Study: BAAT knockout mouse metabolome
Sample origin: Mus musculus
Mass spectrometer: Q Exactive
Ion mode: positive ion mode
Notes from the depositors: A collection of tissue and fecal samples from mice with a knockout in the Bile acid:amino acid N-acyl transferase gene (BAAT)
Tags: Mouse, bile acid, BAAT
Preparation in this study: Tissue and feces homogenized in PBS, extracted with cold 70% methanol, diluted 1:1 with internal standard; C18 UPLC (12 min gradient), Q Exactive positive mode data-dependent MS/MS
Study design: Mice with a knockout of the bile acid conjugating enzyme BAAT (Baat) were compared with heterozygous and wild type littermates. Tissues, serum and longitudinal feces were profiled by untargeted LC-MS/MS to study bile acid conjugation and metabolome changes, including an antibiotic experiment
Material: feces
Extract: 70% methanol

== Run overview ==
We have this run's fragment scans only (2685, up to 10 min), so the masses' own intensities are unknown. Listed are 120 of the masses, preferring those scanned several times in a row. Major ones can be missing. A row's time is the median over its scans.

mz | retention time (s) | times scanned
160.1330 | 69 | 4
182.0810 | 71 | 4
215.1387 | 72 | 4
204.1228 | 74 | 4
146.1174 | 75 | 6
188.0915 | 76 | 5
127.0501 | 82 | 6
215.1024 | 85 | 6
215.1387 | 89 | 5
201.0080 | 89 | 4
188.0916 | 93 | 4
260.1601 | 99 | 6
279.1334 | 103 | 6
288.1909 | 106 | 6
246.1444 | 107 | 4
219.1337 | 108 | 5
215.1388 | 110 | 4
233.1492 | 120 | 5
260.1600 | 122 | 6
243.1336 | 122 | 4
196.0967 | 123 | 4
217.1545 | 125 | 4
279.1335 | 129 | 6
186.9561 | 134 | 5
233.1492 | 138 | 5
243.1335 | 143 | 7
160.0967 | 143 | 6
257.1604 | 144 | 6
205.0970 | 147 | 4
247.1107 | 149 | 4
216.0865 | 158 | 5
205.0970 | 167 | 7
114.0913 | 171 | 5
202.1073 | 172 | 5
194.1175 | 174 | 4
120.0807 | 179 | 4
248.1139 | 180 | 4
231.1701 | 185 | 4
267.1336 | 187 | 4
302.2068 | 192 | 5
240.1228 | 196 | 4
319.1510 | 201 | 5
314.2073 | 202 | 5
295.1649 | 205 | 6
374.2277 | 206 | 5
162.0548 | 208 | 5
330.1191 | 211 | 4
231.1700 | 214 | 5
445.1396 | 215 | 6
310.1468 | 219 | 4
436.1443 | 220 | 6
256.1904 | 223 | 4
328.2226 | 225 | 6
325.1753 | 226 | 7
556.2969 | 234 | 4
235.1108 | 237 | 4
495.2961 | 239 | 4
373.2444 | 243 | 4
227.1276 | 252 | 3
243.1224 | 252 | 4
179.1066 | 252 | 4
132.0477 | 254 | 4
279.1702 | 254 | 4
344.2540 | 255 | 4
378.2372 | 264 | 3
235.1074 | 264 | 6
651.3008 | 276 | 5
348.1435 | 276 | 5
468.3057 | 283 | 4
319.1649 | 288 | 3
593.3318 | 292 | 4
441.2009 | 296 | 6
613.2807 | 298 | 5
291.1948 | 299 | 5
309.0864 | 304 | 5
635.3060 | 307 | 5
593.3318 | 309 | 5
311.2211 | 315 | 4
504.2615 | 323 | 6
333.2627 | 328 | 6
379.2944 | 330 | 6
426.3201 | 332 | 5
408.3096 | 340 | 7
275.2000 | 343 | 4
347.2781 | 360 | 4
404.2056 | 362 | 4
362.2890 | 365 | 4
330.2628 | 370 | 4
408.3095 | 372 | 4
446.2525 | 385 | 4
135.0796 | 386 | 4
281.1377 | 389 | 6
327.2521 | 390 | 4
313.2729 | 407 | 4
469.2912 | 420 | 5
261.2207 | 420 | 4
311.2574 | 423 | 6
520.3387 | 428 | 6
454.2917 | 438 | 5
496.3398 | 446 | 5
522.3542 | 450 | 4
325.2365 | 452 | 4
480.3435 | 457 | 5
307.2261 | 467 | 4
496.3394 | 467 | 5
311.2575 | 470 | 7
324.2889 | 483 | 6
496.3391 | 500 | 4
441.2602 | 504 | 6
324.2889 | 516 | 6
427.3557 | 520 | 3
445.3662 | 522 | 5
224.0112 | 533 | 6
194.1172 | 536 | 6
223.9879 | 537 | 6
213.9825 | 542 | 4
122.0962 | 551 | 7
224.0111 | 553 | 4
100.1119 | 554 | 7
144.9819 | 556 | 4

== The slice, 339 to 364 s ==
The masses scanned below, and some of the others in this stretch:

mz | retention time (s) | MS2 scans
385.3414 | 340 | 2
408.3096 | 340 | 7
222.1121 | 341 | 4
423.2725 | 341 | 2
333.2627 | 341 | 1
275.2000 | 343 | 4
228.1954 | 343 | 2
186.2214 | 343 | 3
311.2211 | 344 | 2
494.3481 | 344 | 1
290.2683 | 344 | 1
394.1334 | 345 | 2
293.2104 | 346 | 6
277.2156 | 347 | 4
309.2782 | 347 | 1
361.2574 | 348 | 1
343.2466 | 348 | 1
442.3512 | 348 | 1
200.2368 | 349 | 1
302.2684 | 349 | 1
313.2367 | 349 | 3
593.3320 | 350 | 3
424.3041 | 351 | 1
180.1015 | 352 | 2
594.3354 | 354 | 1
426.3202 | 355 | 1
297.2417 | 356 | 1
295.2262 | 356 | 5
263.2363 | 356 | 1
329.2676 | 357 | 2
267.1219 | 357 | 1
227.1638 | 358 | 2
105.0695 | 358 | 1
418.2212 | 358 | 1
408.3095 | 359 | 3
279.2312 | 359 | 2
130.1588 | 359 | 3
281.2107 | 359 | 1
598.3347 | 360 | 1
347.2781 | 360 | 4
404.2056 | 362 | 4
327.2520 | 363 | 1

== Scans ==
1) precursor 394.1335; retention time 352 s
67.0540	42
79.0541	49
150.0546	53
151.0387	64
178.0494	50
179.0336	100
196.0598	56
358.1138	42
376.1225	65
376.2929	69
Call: Likely formula C15H23NO11 ([M+H]+, ion C15H24NO11+). Estimated probability 0.90.
Annotated peaks: 67.0540: C5H7+; 79.0541: C6H7+; 150.0546: C8H8NO2+; 151.0387: C8H7O3+; 178.0494: C9H8NO3+; 179.0336: C9H7O4+; 196.0598: C9H10NO4+; 358.1138: C15H20NO9+ (loss of 2 H2O); 376.1225: C15H22NO10+ (loss of H2O)
Candidates for C15H23NO11 [M+H]+, with the chance of each: CC(=O)NC1C(O)CC(O)(C(=O)O)OC1C(OC(C)=O)C(O)COC(C)=O 26%; CC(=O)NC1C(O)CC(O)(C(=O)O)OC1C(O)C(COC(C)=O)OC(C)=O 9%; CC(=O)NC(C(O)CC(=O)C(=O)O)C(O)C(OC(C)=O)C(O)COC(C)=O 9%; CC(=O)OCC(O)C(O)C1OC(O)(C(=O)O)C(C(C)=O)C(OC(C)=O)C1N 5%; other 51%

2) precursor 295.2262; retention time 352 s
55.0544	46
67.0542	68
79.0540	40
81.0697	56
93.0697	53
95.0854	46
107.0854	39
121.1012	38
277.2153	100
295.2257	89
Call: Ion formula C18H31O3+; adduct and structure open. Estimated probability 1.00.
Annotated peaks: 55.0544: C4H7+; 67.0542: C5H7+; 79.0540: C6H7+; 81.0697: C6H9+; 93.0697: C7H9+; 95.0854: C7H11+; 107.0854: C8H11+; 121.1012: C9H13+; 277.2153: C18H29O2+ (loss of H2O); 295.2257: C18H31O3+ precursor

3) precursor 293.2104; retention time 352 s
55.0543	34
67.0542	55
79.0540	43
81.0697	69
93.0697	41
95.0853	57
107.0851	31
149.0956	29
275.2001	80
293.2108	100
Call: Ion formula C18H29O3+; adduct and structure open. Estimated probability 1.00.
Annotated peaks: 55.0543: C4H7+; 67.0542: C5H7+; 79.0540: C6H7+; 81.0697: C6H9+; 93.0697: C7H9+; 95.0853: C7H11+; 107.0851: C8H11+; 149.0956: C10H13O+; 275.2001: C18H27O2+ (loss of H2O); 293.2108: C18H29O3+ precursor

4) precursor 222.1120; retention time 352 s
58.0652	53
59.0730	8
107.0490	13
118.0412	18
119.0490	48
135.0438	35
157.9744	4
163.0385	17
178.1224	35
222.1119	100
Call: Ion formula C12H16NO3+; adduct and structure open. Estimated probability 1.00.
Annotated peaks: 58.0652: C3H8N+; 107.0490: C7H7O+; 118.0412: C8H6O+•; 119.0490: C8H7O+; 135.0438: C8H7O2+ (loss of C4H9NO); 163.0385: C9H7O3+ (loss of C3H9N); 178.1224: C11H16NO+ (loss of CO2); 222.1119: C12H16NO3+ precursor

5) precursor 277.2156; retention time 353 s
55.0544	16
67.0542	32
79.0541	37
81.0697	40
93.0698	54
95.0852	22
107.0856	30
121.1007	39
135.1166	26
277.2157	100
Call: Ion formula C18H29O2+; adduct and structure open. Estimated probability 1.00.
Annotated peaks: 55.0544: C4H7+; 67.0542: C5H7+; 79.0541: C6H7+; 81.0697: C6H9+; 93.0698: C7H9+; 95.0852: C7H11+; 107.0856: C8H11+; 121.1007: C9H13+; 135.1166: C10H15+; 277.2157: C18H29O2+ precursor

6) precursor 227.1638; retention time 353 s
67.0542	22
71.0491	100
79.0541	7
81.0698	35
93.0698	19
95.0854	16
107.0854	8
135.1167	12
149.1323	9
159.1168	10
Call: Ion formula C13H23O3+; adduct and structure open. Estimated probability 1.00. Class: Fatty Acyls.
Annotated peaks: 67.0542: C5H7+; 71.0491: C4H7O+; 79.0541: C6H7+; 81.0698: C6H9+; 93.0698: C7H9+; 95.0854: C7H11+; 107.0854: C8H11+; 135.1167: C10H15+ (loss of C3H8O3); 149.1323: C11H17+ (loss of C2H6O3); 159.1168: C12H15+

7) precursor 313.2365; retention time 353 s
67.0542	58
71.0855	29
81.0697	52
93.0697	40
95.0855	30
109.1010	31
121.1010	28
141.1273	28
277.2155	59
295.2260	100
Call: Level 3: related to FA 18:2;O, with +O (+15.9949 Da). Likely C18H32O4, observed as [M+H]+. The formula is firmer than the structure.
Annotated peaks: 67.0542: C5H7+; 71.0855: C5H11+; 81.0697: C6H9+; 93.0697: C7H9+; 95.0855: C7H11+; 109.1010: C8H13+; 121.1010: C9H13+; 277.2155: C18H29O2+ (loss of 2 H2O); 295.2260: C18H31O3+ (loss of H2O)

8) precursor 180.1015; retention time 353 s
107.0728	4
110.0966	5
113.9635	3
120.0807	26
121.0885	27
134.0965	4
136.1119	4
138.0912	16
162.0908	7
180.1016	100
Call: Ion formula C10H14NO2+; adduct and structure open. Estimated probability 0.99. Class: Pyridines and derivatives.
Annotated peaks: 107.0728: C7H9N+•; 110.0966: C7H12N+ (loss of C3H2O2); 120.0807: C8H10N+ (loss of C2H4O2); 121.0885: C8H11N+•; 134.0965: C9H12N+ (loss of CH2O2); 136.1119: C9H14N+ (loss of CO2); 138.0912: C8H12NO+ (loss of C2H2O); 162.0908: C10H12NO+ (loss of H2O); 180.1016: C10H14NO2+ precursor

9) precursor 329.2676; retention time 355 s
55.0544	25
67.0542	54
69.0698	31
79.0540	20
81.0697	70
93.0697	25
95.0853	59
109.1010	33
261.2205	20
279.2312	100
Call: Likely formula C19H36O4 ([M+H]+, ion C19H37O4+). Estimated probability 0.87.
Annotated peaks: 55.0544: C4H7+; 67.0542: C5H7+; 69.0698: C5H9+; 79.0540: C6H7+; 81.0697: C6H9+; 93.0697: C7H9+; 95.0853: C7H11+; 109.1010: C8H13+; 261.2205: C18H29O+; 279.2312: C18H31O2+

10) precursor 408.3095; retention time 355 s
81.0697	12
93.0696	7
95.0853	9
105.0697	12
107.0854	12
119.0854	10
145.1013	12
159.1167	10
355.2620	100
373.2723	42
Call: Ion formula C24H42NO4+; adduct and structure open. Estimated probability 1.00. Class: Steroids and steroid derivatives.
Annotated peaks: 81.0697: C6H9+; 93.0696: C7H9+; 95.0853: C7H11+; 105.0697: C8H9+; 107.0854: C8H11+; 119.0854: C9H11+; 145.1013: C11H13+; 159.1167: C12H15+; 355.2620: C24H35O2+ (loss of 2 H2O + NH3); 373.2723: C24H37O3+ (loss of H2O + NH3)
Candidates for C24H38O4 [M+NH4]+, with the chance of each: Apocholic acid, CC(CCC(=O)O)C1CCC2=C3CCC4CC(O)CCC4(C)C3CC(O)C21C 37%; 7alpha-hydroxy-3-oxo-5beta-cholan-24-oate, CC(CCC(=O)O)C1CCC2C3C(O)CC4CC(=O)CCC4(C)C3CCC12C 7%; other 56%

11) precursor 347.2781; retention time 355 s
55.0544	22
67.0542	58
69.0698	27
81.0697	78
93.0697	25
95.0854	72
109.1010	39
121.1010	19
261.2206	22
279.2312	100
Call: Likely formula C19H38O5 ([M+H]+, ion C19H39O5+). Estimated probability 0.98.
Annotated peaks: 55.0544: C4H7+; 67.0542: C5H7+; 69.0698: C5H9+; 81.0697: C6H9+; 93.0697: C7H9+; 95.0854: C7H11+; 109.1010: C8H13+; 121.1010: C9H13+; 261.2206: C18H29O+; 279.2312: C18H31O2+
Candidates for C19H38O5 [M+H]+, with the chance of each: methyl 9,10,18-trihydroxyoctadecanoate, COC(=O)CCCCCCCC(O)C(O)CCCCCCCCO 4%; 9,18-dihydroxy-10-methoxyoctadecanoic acid, COC(CCCCCCCCO)C(O)CCCCCCCC(=O)O 4%; 10,18-dihydroxy-9-methoxyoctadecanoic acid, COC(CCCCCCCC(=O)O)C(O)CCCCCCCCO 4%; other 88%

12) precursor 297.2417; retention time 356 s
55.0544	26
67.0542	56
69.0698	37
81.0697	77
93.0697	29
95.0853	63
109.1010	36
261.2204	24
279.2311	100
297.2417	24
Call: Ion formula C18H33O3+; adduct and structure open. Estimated probability 1.00.
Annotated peaks: 55.0544: C4H7+; 67.0542: C5H7+; 69.0698: C5H9+; 81.0697: C6H9+; 93.0697: C7H9+; 95.0853: C7H11+; 109.1010: C8H13+; 261.2204: C18H29O+ (loss of 2 H2O); 279.2311: C18H31O2+ (loss of H2O); 297.2417: C18H33O3+ precursor

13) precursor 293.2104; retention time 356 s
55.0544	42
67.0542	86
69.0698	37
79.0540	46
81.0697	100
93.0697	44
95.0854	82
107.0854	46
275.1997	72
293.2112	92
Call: Ion formula C18H29O3+; adduct and structure open. Estimated probability 1.00. Class: Fatty Acyls.
Annotated peaks: 55.0544: C4H7+; 67.0542: C5H7+; 69.0698: C5H9+; 79.0540: C6H7+; 81.0697: C6H9+; 93.0697: C7H9+; 95.0854: C7H11+; 107.0854: C8H11+; 275.1997: C18H27O2+ (loss of H2O); 293.2112: C18H29O3+ precursor

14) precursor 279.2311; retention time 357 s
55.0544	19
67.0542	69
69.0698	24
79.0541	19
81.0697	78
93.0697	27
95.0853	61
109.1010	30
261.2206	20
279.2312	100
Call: Ion formula C18H31O2+; adduct and structure open. Estimated probability 1.00. Class: Fatty Acyls. Possibly formed in the source.
Annotated peaks: 55.0544: C4H7+; 67.0542: C5H7+; 69.0698: C5H9+; 79.0541: C6H7+; 81.0697: C6H9+; 93.0697: C7H9+; 95.0853: C7H11+; 109.1010: C8H13+; 261.2206: C18H29O+ (loss of H2O); 279.2312: C18H31O2+ precursor

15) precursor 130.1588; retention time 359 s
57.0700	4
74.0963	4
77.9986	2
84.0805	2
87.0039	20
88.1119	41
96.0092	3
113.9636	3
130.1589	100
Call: Ion formula C8H20N+; adduct and structure open. Estimated probability 1.00.
Annotated peaks: 57.0700: C4H9+ (loss of C4H11N); 74.0963: C4H12N+ (loss of C4H8); 88.1119: C5H14N+ (loss of C3H6); 130.1589: C8H20N+ precursor

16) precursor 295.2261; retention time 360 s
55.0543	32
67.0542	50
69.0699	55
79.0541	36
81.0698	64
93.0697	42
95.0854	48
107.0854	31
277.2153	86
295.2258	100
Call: Ion formula C18H31O3+; adduct and structure open. Estimated probability 1.00.
Annotated peaks: 55.0543: C4H7+; 67.0542: C5H7+; 69.0699: C5H9+; 79.0541: C6H7+; 81.0698: C6H9+; 93.0697: C7H9+; 95.0854: C7H11+; 107.0854: C8H11+; 277.2153: C18H29O2+ (loss of H2O); 295.2258: C18H31O3+ precursor

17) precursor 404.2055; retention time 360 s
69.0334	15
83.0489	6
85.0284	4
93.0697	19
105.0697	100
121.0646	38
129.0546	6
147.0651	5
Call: Likely formula C22H26O6 ([M+NH4]+, ion C22H30NO6+). Estimated probability 0.97.
Annotated peaks: 69.0334: C4H5O+; 83.0489: C5H7O+; 85.0284: C4H5O2+; 93.0697: C7H9+; 105.0697: C8H9+; 121.0646: C8H9O+; 129.0546: C6H9O3+; 147.0651: C6H11O4+
Candidates for C22H26O6 [M+NH4]+, with the chance of each: Cc1ccc(C2OC3COC(c4ccc(C)cc4)OC3C(C(O)CO)O2)cc1 47%; Cc1ccc(C2OCC(C(O)C(O)C3COC(c4ccc(C)cc4)O3)O2)cc1 9%; Cc1ccccc1C1OC2COC(c3ccccc3C)OC2C(C(O)CO)O1 4%; Cc1ccc(C2OCC(C3OC(c4ccc(C)cc4)OC3C(O)CO)O2)cc1 3%; other 37%

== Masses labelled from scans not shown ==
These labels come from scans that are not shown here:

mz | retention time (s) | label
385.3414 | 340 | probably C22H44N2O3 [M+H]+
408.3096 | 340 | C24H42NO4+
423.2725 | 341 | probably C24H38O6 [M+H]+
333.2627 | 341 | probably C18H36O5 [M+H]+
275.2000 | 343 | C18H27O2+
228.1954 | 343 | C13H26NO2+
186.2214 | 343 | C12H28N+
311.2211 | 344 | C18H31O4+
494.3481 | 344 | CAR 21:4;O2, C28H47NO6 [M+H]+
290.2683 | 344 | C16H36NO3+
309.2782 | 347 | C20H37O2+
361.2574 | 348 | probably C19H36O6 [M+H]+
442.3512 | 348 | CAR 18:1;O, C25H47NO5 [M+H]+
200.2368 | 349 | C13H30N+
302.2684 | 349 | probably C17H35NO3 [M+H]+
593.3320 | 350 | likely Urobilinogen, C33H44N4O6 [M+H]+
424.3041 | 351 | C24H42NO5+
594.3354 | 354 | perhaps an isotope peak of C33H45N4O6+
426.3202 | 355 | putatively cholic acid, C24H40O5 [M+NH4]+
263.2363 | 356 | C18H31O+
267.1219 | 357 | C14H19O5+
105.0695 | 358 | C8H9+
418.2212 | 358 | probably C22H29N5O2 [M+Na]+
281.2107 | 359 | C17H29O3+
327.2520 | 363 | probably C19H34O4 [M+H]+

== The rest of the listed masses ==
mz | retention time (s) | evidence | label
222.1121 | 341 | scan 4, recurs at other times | C12H16NO3+ (perhaps background, or a peak's tail)
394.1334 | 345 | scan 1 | probably C15H23NO11 [M+H]+
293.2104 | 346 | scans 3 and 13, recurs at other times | C18H29O3+ (perhaps background, or a peak's tail)
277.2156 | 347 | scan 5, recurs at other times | C18H29O2+ (perhaps background, or a peak's tail)
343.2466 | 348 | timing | probably [M+H-H2O]+ of the molecule that gives 361.2574 (C19H36O6)
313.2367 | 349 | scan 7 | probably C18H32O4 [M+H]+
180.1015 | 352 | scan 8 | C10H14NO2+
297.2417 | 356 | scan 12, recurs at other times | C18H33O3+ (perhaps background, or a peak's tail)
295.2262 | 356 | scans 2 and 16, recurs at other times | C18H31O3+ (perhaps background, or a peak's tail)
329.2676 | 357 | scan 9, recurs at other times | probably C19H36O4 [M+H]+ (perhaps background, or a peak's tail)
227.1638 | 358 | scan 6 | C13H23O3+
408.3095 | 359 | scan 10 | C24H42NO4+
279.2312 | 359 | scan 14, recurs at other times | C18H31O2+ (perhaps background, or a peak's tail)
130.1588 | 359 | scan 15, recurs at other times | C8H20N+ (perhaps background, or a peak's tail)
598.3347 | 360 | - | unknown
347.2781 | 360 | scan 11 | probably C19H38O5 [M+H]+
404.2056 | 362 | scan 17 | probably C22H26O6 [M+NH4]+

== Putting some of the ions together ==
- At 348 s, 2 masses probably come from one molecule, C19H36O6: 361.2574 [M+H]+ and 343.2466 [M+H-H2O]+.